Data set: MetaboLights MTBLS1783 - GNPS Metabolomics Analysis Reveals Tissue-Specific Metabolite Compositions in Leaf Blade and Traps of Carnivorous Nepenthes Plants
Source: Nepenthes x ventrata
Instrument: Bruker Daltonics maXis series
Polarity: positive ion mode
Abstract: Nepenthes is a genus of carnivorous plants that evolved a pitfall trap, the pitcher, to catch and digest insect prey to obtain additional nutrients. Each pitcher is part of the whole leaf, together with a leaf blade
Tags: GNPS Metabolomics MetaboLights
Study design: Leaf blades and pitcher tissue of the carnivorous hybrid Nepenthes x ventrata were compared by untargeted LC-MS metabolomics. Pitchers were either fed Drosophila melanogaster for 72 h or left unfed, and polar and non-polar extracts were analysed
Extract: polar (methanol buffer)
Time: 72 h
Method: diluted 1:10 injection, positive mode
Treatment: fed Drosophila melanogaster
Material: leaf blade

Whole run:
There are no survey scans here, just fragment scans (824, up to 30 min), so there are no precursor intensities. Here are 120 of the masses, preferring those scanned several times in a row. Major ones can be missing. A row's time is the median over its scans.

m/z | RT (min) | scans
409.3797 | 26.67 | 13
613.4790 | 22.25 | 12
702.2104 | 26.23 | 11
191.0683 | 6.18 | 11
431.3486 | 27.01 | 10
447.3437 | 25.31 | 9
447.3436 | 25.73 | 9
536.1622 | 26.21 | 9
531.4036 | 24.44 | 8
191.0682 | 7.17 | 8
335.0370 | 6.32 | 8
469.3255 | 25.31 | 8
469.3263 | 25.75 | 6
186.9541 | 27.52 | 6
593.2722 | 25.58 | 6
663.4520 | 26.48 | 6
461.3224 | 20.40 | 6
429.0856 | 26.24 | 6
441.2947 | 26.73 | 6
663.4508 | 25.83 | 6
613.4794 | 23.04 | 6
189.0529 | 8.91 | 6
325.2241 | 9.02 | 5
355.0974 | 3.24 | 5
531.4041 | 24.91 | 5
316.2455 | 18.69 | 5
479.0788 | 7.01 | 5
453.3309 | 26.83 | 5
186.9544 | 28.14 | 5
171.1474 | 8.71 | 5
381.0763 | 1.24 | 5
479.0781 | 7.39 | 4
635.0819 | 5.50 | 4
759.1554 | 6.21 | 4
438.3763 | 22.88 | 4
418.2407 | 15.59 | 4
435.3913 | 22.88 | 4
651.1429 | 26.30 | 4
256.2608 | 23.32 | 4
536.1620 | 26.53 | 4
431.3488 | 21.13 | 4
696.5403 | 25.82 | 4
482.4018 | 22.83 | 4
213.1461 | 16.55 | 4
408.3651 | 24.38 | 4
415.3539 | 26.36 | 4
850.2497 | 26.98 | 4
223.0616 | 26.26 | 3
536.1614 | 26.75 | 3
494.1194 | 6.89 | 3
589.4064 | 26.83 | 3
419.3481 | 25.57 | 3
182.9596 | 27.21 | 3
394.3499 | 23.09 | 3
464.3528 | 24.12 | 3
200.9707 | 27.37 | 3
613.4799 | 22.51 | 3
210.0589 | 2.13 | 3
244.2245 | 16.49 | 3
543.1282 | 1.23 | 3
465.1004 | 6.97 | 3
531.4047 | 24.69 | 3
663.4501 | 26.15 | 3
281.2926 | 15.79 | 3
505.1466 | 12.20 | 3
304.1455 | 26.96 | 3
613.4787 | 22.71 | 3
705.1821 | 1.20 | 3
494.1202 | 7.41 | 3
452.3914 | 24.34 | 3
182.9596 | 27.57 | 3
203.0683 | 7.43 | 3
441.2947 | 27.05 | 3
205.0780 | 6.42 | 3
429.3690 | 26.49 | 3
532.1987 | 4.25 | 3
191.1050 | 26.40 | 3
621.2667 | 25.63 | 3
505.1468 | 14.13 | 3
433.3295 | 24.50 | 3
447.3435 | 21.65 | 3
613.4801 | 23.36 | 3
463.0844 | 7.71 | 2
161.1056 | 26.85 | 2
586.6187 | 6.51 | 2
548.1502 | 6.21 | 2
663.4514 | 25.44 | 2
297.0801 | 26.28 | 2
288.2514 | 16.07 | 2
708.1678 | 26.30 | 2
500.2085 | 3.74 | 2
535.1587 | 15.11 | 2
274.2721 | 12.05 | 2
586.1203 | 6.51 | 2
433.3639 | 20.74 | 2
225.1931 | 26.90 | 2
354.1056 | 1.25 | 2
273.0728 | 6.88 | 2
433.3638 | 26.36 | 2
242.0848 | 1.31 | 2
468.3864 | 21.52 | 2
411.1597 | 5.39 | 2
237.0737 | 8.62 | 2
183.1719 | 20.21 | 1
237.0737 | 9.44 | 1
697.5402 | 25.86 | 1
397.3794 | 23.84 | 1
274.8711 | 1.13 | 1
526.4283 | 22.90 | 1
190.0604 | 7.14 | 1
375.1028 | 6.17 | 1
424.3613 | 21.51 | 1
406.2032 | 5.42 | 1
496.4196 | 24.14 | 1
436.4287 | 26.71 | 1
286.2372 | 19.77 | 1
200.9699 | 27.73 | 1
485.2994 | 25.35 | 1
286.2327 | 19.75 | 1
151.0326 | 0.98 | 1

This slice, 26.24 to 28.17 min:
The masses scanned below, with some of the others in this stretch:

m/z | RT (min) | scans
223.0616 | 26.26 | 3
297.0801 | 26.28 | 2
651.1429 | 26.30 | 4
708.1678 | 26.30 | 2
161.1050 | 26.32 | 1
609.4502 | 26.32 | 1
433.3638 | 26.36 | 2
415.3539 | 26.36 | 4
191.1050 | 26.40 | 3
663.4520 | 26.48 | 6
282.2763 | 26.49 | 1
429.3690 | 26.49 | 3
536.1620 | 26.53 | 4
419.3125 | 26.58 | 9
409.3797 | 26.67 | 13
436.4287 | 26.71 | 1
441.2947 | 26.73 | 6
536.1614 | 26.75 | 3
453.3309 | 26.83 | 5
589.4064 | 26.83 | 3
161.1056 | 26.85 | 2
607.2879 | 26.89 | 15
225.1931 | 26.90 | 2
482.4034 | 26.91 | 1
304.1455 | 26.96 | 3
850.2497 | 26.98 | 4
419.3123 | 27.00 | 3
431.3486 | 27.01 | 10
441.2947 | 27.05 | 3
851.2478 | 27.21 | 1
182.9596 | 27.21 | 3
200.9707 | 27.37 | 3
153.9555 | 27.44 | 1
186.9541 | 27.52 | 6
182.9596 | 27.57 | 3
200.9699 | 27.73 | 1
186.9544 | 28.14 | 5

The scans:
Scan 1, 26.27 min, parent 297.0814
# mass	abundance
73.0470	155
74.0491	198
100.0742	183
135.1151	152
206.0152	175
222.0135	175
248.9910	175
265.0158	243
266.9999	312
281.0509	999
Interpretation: Reads as siloxane background ion.

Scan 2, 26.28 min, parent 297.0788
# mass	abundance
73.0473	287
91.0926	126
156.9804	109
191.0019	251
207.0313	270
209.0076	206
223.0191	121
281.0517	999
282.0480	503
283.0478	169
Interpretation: No confident formula. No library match.

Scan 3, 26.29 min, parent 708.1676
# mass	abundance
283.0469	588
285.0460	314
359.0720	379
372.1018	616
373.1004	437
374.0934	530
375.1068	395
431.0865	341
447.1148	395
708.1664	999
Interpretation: No confident formula. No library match.

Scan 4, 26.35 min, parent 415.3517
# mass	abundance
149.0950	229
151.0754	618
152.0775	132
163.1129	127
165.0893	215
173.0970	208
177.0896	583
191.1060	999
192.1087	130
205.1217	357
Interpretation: Ion formula probably C28H47O2+. A better scan would help confirm this.
Possible structures for C28H46O2 [M+H]+ (probability):
CC(C)=CCCC(C)CCCC(C)CCCC1(C)CCc2c(C)c(O)cc(C)c2O1, p=7%
CC(=CCCC(C)CCCC1(C)CCc2cc(O)c(C)c(C)c2O1)CCCC(C)C, p=7%
CC(C)=CCCC(C)CCCC(C)CCCC1(C)CCc2cc(O)c(C)c(C)c2O1, p=6%
CC(=CCCC(C)CCCC1(C)CCc2c(C)c(O)cc(C)c2O1)CCCC(C)C, p=6%
CC(=CCC1=CC(=O)C(C)=C(C)C1=O)CCCC(C)CCCC(C)CCCC(C)C, p=5%
none of these, p=69%
Peak assignments:
149.0950: C10H13O+
151.0754: C9H11O2+
173.0970: C12H13O+
177.0896: C11H13O2+
191.1060: C12H15O2+
205.1217: C13H17O2+

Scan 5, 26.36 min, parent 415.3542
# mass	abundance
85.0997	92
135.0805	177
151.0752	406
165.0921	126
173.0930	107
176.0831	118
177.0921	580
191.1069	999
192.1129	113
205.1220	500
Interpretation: Ion formula probably C28H47O2+.
Possible structures for C28H46O2 [M+H]+ (probability):
CC(=CCC1=CC(=O)C(C)=C(C)C1=O)CCCC(C)CCCC(C)CCCC(C)C, p=15%
CC(C)=CCCC(C)CCCC(C)CCCC1(C)CCc2cc(O)c(C)c(C)c2O1, p=8%
none of these, p=77%
Peak assignments:
135.0805: C9H11O+
151.0752: C9H11O2+
176.0831: C11H12O2+•
191.1069: C12H15O2+
205.1220: C13H17O2+

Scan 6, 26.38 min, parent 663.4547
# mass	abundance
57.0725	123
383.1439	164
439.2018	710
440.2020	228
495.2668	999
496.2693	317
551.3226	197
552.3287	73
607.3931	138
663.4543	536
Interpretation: Losses from the precursor: C4H8 to 607.3931. No confident formula. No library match.

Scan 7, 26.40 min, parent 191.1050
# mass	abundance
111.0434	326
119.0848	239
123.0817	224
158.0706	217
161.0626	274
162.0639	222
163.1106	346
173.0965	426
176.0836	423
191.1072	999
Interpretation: Ion formula C12H15O2+; adduct and structure open.

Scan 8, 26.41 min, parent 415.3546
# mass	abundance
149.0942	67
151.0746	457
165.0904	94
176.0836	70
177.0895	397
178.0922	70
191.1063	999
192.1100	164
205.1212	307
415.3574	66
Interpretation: Ion formula probably C28H47O2+.
Possible structures for C28H46O2 [M+H]+ (probability):
CC(=CCC1=CC(=O)C(C)=C(C)C1=O)CCCC(C)CCCC(C)CCCC(C)C, p=15%
CC(C)=CCCC(C)CCCC(C)CCCC1(C)CCc2cc(O)c(C)c(C)c2O1, p=8%
none of these, p=77%
Peak assignments:
151.0746: C9H11O2+
165.0904: C10H13O2+
177.0895: C11H13O2+
191.1063: C12H15O2+
205.1212: C13H17O2+
415.3574: C28H47O2+ precursor

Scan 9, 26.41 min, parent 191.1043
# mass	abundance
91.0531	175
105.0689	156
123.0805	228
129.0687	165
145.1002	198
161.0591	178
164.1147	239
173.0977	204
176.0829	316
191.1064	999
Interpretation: Ion formula probably C12H15O2+. A better scan would help confirm this.
Peak assignments:
91.0531: C7H7+
105.0689: C8H9+ (loss of C4H6O2)
123.0805: C8H11O+ (loss of C4H4O)
129.0687: C10H9+ (loss of C2H6O2)
145.1002: C11H13+ (loss of CH2O2)
161.0591: C10H9O2+ (loss of C2H6)
176.0829: C11H12O2+•
191.1064: C12H15O2+ precursor

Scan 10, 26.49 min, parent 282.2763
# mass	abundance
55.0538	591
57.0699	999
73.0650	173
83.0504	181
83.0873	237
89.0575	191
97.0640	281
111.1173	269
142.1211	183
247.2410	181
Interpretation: Ion formula probably C18H36NO+.
Peak assignments:
55.0538: C4H7+
57.0699: C4H9+
73.0650: C4H9O+
97.0640: C6H9O+
111.1173: C8H15+
142.1211: C8H16NO+
247.2410: C18H31+ (loss of H2O + NH3)

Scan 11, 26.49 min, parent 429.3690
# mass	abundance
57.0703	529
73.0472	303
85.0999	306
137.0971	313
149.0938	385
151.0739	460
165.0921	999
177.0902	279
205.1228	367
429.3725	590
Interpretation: Ion formula probably C29H49O2+.

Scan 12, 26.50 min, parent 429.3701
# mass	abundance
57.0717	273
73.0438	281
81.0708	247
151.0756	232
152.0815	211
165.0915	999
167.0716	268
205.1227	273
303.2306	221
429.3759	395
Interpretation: Ion formula probably C29H49O2+.
Peak assignments:
81.0708: C6H9+
151.0756: C9H11O2+
165.0915: C10H13O2+
205.1227: C13H17O2+
303.2306: C20H31O2+
429.3759: C29H49O2+ precursor

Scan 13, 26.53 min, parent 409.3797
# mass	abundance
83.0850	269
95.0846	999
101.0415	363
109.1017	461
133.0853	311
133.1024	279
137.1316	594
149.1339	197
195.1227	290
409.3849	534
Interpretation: Likely formula C30H50O ([M+H-H2O]+, ion C30H49+). A better scan would help confirm this.
Peak assignments:
83.0850: C6H11+
95.0846: C7H11+
109.1017: C8H13+
137.1316: C10H17+
409.3849: C30H49+ precursor

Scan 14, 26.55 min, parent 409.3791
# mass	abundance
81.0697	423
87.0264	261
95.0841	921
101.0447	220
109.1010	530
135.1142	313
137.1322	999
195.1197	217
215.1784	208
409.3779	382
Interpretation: Ion formula probably C30H49+. A better scan would help confirm this.
Peak assignments:
81.0697: C6H9+
95.0841: C7H11+
109.1010: C8H13+
137.1322: C10H17+
215.1784: C16H23+
409.3779: C30H49+ precursor

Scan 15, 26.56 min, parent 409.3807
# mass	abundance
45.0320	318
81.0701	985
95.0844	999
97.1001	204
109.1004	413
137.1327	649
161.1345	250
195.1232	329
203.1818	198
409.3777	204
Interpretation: Ion formula probably C30H49+. Much of the strong signal is not assigned to this ion.

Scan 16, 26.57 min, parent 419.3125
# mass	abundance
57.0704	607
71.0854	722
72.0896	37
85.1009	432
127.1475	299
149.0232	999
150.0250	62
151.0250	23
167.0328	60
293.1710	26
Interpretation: Tentative formulas, best first: C26H43O4+, score 0.80. Under C26H43O4+: fragment formulas: 167.0328 C8H7O4+, 149.0232 C8H5O3+, 127.1475 C9H19+, 85.1009 C6H13+, 71.0854 C5H11+, 57.0704 C4H9+. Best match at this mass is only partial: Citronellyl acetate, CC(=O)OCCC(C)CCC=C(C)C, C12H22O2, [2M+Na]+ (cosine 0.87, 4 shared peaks). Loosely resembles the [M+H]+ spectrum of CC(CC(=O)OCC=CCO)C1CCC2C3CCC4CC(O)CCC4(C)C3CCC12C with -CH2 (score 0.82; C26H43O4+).

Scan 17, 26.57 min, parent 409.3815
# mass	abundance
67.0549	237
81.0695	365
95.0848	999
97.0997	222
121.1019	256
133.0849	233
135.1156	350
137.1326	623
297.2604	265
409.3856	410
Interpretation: Ion formula probably C30H49+.
Peak assignments:
67.0549: C5H7+
81.0695: C6H9+
95.0848: C7H11+
121.1019: C9H13+
135.1156: C10H15+
137.1326: C10H17+
409.3856: C30H49+ precursor

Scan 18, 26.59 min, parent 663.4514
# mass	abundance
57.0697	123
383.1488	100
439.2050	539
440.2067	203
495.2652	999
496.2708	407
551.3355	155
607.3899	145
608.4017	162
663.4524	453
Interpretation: C42H63O4P, [M+H]+: Tris(2,4-di-tert-butylphenyl)phosphate or an isomer (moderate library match). c1(C(C)(C)C)ccc(OP(=O)(Oc2ccc(C(C)(C)C)cc2C(C)(C)C)Oc2ccc(C(C)(C)C)cc2C(C)(C)C)c(C(C)(C)C)c1.
Peak assignments:
439.2050: C26H32O4P+
495.2652: C30H40O4P+
607.3899: C38H56O4P+ (loss of C4H8)
663.4524: C42H64O4P+ precursor

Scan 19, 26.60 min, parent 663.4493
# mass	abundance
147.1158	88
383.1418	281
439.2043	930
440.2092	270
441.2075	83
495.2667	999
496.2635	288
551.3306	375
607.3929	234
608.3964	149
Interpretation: Formula C42H63O4P, ion [M+H]+. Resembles Tris(2,4-di-tert-butylphenyl)phosphate (CC(C)(C)c1ccc(OP(=O)(Oc2ccc(C(C)(C)C)cc2C(C)(C)C)Oc2ccc(C(C)(C)C)cc2C(C)(C)C)c(C(C)(C)C)c1) but not peak for peak; possibly an isomer.
Peak assignments:
383.1418: C22H24O4P+
439.2043: C26H32O4P+
495.2667: C30H40O4P+
551.3306: C34H48O4P+
607.3929: C38H56O4P+ (loss of C4H8)
608.3964: C38H57O4P+•

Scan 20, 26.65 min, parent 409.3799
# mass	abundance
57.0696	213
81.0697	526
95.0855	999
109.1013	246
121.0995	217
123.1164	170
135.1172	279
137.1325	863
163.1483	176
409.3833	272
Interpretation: Ion formula C30H49+; adduct and structure open.
Peak assignments:
57.0696: C4H9+
81.0697: C6H9+
95.0855: C7H11+
109.1013: C8H13+
123.1164: C9H15+
135.1172: C10H15+
137.1325: C10H17+
163.1483: C12H19+
409.3833: C30H49+ precursor

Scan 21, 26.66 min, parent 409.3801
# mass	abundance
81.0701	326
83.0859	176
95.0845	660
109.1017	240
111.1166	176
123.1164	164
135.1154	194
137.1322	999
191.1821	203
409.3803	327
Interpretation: Ion formula C30H49+; adduct and structure open.
Peak assignments:
81.0701: C6H9+
83.0859: C6H11+
95.0845: C7H11+
109.1017: C8H13+
111.1166: C8H15+
123.1164: C9H15+
135.1154: C10H15+
137.1322: C10H17+
409.3803: C30H49+ precursor

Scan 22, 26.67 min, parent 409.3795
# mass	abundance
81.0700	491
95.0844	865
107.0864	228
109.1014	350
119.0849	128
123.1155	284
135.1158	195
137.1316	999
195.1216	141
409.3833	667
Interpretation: Ion formula C30H49+; adduct and structure open.
Peak assignments:
81.0700: C6H9+
95.0844: C7H11+
107.0864: C8H11+
109.1014: C8H13+
119.0849: C9H11+
123.1155: C9H15+
135.1158: C10H15+
137.1316: C10H17+
409.3833: C30H49+ precursor

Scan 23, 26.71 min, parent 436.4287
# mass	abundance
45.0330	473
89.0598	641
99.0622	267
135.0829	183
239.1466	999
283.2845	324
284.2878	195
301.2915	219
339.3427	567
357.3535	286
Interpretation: Fragments with one fitting formula: 89.0598 C4H9O2+, 45.0330 C2H5O+. Often a marker: 89.0598 (polyethylene glycol unit); isomers are possible. No confident formula. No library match.

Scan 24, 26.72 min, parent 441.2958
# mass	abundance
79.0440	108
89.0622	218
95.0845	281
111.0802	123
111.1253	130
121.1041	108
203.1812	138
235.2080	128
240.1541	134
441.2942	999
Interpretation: No confident formula. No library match.

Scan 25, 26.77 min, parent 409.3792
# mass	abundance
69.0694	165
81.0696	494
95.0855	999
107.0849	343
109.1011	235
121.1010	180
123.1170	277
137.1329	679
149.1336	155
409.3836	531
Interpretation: Ion formula C30H49+; adduct and structure open.
Peak assignments:
69.0694: C5H9+
81.0696: C6H9+
95.0855: C7H11+
107.0849: C8H11+
109.1011: C8H13+
121.1010: C9H13+
123.1170: C9H15+
137.1329: C10H17+
409.3836: C30H49+ precursor

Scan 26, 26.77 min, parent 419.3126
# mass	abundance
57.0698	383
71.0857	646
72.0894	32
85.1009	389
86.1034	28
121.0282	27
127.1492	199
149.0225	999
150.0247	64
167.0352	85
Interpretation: C26H43O4+ fits the precursor's mass; [M+H]+ of C26H42O4. Structure not assigned.
Peak assignments:
57.0698: C4H9+
71.0857: C5H11+
85.1009: C6H13+
149.0225: C8H5O3+

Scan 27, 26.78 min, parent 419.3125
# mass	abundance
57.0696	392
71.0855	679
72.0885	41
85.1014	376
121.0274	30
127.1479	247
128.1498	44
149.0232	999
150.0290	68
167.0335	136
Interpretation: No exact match. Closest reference: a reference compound, CC(CC(=O)OCC=CCO)C1CCC2C3CCC4CC(O)CCC4(C)C3CCC12C ([M+H]+ 433.3312), shifted by -14.0157 (-CH2). So [M+H]+ of C26H42O4. Probably one CH2 fewer (demethylated form or lower homolog); the site is not known. Treat the relationship as a lead only.
Peak assignments:
57.0696: C4H9+
71.0855: C5H11+
85.1014: C6H13+
121.0274: C7H5O2+
127.1479: C9H19+
149.0232: C8H5O3+
167.0335: C8H7O4+

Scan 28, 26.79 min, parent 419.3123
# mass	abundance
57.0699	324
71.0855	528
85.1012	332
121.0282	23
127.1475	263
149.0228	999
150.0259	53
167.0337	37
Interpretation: Level 4: C26H42O4 | [M+H]+.
Peak assignments:
57.0699: C4H9+
71.0855: C5H11+
85.1012: C6H13+
127.1475: C9H19+
149.0228: C8H5O3+

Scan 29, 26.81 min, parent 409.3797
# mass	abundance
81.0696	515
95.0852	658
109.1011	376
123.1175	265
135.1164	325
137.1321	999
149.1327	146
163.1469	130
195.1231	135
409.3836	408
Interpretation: Ion formula C30H49+; adduct and structure open.
Peak assignments:
81.0696: C6H9+
95.0852: C7H11+
109.1011: C8H13+
123.1175: C9H15+
135.1164: C10H15+
137.1321: C10H17+
149.1327: C11H17+
163.1469: C12H19+
409.3836: C30H49+ precursor

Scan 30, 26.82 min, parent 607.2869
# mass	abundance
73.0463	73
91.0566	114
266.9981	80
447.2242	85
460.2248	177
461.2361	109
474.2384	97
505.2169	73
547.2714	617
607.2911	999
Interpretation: Ion formula probably C36H39N4O5+. A better scan would help confirm this.
Possible structures for C36H38N4O5 [M+H]+ (probability):
C=Cc1c(C)c2cc3nc(c4c5[nH]c(cc6nc(cc1[nH]2)C(C)=C6CC)c(C)c5=C(O)C4C(=O)OC)C(CCC(=O)OC)C=3C, p=13%
C=CC1=C(C)c2cc3nc(c4c5[nH]c(cc6[nH]c(cc1n2)c(C)c6CC)c(C)c5C(=O)OC(=O)C4)C(CCCOC(C)=O)C3C, p=3%
none of these, p=84%
Peak assignments:
447.2242: C27H31N2O4+
461.2361: C30H29N4O+
505.2169: C35H27N3O+•
547.2714: C34H35N4O3+ (loss of C2H4O2)
607.2911: C36H39N4O5+ precursor

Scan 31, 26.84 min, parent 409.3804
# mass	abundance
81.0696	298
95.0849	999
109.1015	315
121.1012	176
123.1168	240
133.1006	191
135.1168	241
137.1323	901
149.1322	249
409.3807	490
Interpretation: Ion formula C30H49+; adduct and structure open.
Peak assignments:
81.0696: C6H9+
95.0849: C7H11+
109.1015: C8H13+
121.1012: C9H13+
123.1168: C9H15+
133.1006: C10H13+
135.1168: C10H15+
137.1323: C10H17+
149.1322: C11H17+
409.3807: C30H49+ precursor

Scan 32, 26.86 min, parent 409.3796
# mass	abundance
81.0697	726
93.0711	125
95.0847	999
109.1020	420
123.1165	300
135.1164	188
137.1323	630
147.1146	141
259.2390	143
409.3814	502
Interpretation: Ion formula C30H49+; adduct and structure open.
Peak assignments:
81.0697: C6H9+
95.0847: C7H11+
109.1020: C8H13+
123.1165: C9H15+
135.1164: C10H15+
137.1323: C10H17+
409.3814: C30H49+ precursor

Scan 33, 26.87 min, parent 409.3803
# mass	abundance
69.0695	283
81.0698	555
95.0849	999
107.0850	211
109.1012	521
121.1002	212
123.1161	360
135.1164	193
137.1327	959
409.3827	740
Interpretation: Ion formula C30H49+; adduct and structure open.
Peak assignments:
69.0695: C5H9+
81.0698: C6H9+
95.0849: C7H11+
107.0850: C8H11+
109.1012: C8H13+
121.1002: C9H13+
123.1161: C9H15+
135.1164: C10H15+
137.1327: C10H17+
409.3827: C30H49+ precursor

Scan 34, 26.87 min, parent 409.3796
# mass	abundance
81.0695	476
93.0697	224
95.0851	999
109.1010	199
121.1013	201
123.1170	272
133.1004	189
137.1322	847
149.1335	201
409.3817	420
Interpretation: Ion formula C30H49+; adduct and structure open.
Peak assignments:
81.0695: C6H9+
93.0697: C7H9+
95.0851: C7H11+
109.1010: C8H13+
121.1013: C9H13+
123.1170: C9H15+
133.1004: C10H13+
137.1322: C10H17+
409.3817: C30H49+ precursor

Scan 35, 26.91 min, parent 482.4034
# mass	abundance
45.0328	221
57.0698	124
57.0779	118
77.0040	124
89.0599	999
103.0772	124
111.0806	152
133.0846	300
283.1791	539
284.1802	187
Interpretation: Likely formula C25H52O7 ([M+NH4]+, ion C25H56NO7+). A better scan would help confirm this.
Possible structures for C25H52O7 [M+NH4]+ (probability):
CCCCCCCCCCCCCOCCOCCOCCOCCOCCOCCO, p=9%
CCCCCCCCCCCC(C)OCCOCCOCCOCCOCCOCCO (in silico), p=5%
none of these, p=86%
Peak assignments:
45.0328: C2H5O+
57.0698: C4H9+
111.0806: C7H11O+

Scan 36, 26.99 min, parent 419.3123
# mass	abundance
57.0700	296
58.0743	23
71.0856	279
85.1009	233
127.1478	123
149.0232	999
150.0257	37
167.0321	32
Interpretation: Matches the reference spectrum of Diisononyl phthalate. Formula C26H42O4, ion [M+H]+, structure CC(C)CCCCCCOC(=O)c1ccccc1C(=O)OCCCCCCC(C)C. Stereochemistry is not determined.
Peak assignments:
57.0700: C4H9+
71.0856: C5H11+
85.1009: C6H13+
149.0232: C8H5O3+

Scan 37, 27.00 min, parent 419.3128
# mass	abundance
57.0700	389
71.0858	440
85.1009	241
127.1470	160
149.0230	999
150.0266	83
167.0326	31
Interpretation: Putatively Diisononyl phthalate (C26H42O4, [M+H]+): CC(C)CCCCCCOC(=O)c1ccccc1C(=O)OCCCCCCC(C)C Stereochemistry is not determined. Compound class: Benzenoids / Benzene and substituted derivatives.
Peak assignments:
57.0700: C4H9+
71.0858: C5H11+
85.1009: C6H13+
149.0230: C8H5O3+

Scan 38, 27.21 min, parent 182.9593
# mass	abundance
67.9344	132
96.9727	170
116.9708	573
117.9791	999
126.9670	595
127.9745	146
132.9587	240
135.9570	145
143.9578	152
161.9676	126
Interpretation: Reads as inorganic or metal-containing ion. A better scan would help confirm this.

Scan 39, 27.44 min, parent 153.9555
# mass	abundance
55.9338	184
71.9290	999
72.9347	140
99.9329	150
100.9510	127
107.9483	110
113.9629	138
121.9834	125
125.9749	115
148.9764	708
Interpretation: Reads as inorganic or metal-containing ion. A better scan would help confirm this.

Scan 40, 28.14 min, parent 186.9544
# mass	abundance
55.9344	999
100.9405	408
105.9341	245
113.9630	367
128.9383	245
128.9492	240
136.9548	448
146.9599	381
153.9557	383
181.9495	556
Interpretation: Reads as inorganic or metal-containing ion.

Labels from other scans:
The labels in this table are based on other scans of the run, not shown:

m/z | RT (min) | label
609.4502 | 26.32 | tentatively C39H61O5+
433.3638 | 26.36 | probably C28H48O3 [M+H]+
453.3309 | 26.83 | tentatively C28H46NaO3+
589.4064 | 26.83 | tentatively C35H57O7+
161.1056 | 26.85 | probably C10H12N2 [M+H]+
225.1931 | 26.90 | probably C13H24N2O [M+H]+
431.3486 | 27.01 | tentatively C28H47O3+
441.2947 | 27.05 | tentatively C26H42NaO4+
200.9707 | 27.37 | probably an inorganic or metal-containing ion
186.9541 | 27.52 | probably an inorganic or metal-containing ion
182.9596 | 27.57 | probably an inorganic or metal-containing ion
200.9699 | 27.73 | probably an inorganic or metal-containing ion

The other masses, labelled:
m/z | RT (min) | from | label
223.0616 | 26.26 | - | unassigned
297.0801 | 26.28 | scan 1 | probably a siloxane background ion
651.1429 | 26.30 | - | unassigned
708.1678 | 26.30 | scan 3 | unassigned
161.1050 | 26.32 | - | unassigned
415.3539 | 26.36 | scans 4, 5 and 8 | tentatively C28H47O2+
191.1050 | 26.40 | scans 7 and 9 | probably C12H15O2+
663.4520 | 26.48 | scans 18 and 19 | tentatively Tris(2,4-di-tert-butylphenyl)phosphate or an isomer, C42H63O4P [M+H]+, usually a lab contaminant
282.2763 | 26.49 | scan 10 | tentatively C18H36NO+
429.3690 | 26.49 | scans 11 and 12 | tentatively C29H49O2+
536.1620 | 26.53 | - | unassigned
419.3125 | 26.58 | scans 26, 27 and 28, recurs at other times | probably C26H42O4 [M+H]+ (perhaps background, or a peak's tail)
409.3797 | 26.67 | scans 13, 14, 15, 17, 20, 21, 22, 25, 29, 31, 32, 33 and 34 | probably C30H50O [M+H-H2O]+
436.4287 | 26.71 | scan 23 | unassigned
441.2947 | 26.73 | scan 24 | unassigned
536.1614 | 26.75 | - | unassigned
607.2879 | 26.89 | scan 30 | tentatively C36H39N4O5+
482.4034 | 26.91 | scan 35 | probably C25H52O7 [M+NH4]+
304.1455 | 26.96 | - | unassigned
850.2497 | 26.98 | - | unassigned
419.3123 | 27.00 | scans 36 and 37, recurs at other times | putatively Diisononyl phthalate or an isomer, C26H42O4 [M+H]+, usually a lab contaminant (perhaps background, or a peak's tail)
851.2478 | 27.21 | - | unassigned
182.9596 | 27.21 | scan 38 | probably an inorganic or metal-containing ion
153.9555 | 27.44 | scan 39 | probably an inorganic or metal-containing ion
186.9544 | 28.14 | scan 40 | probably an inorganic or metal-containing ion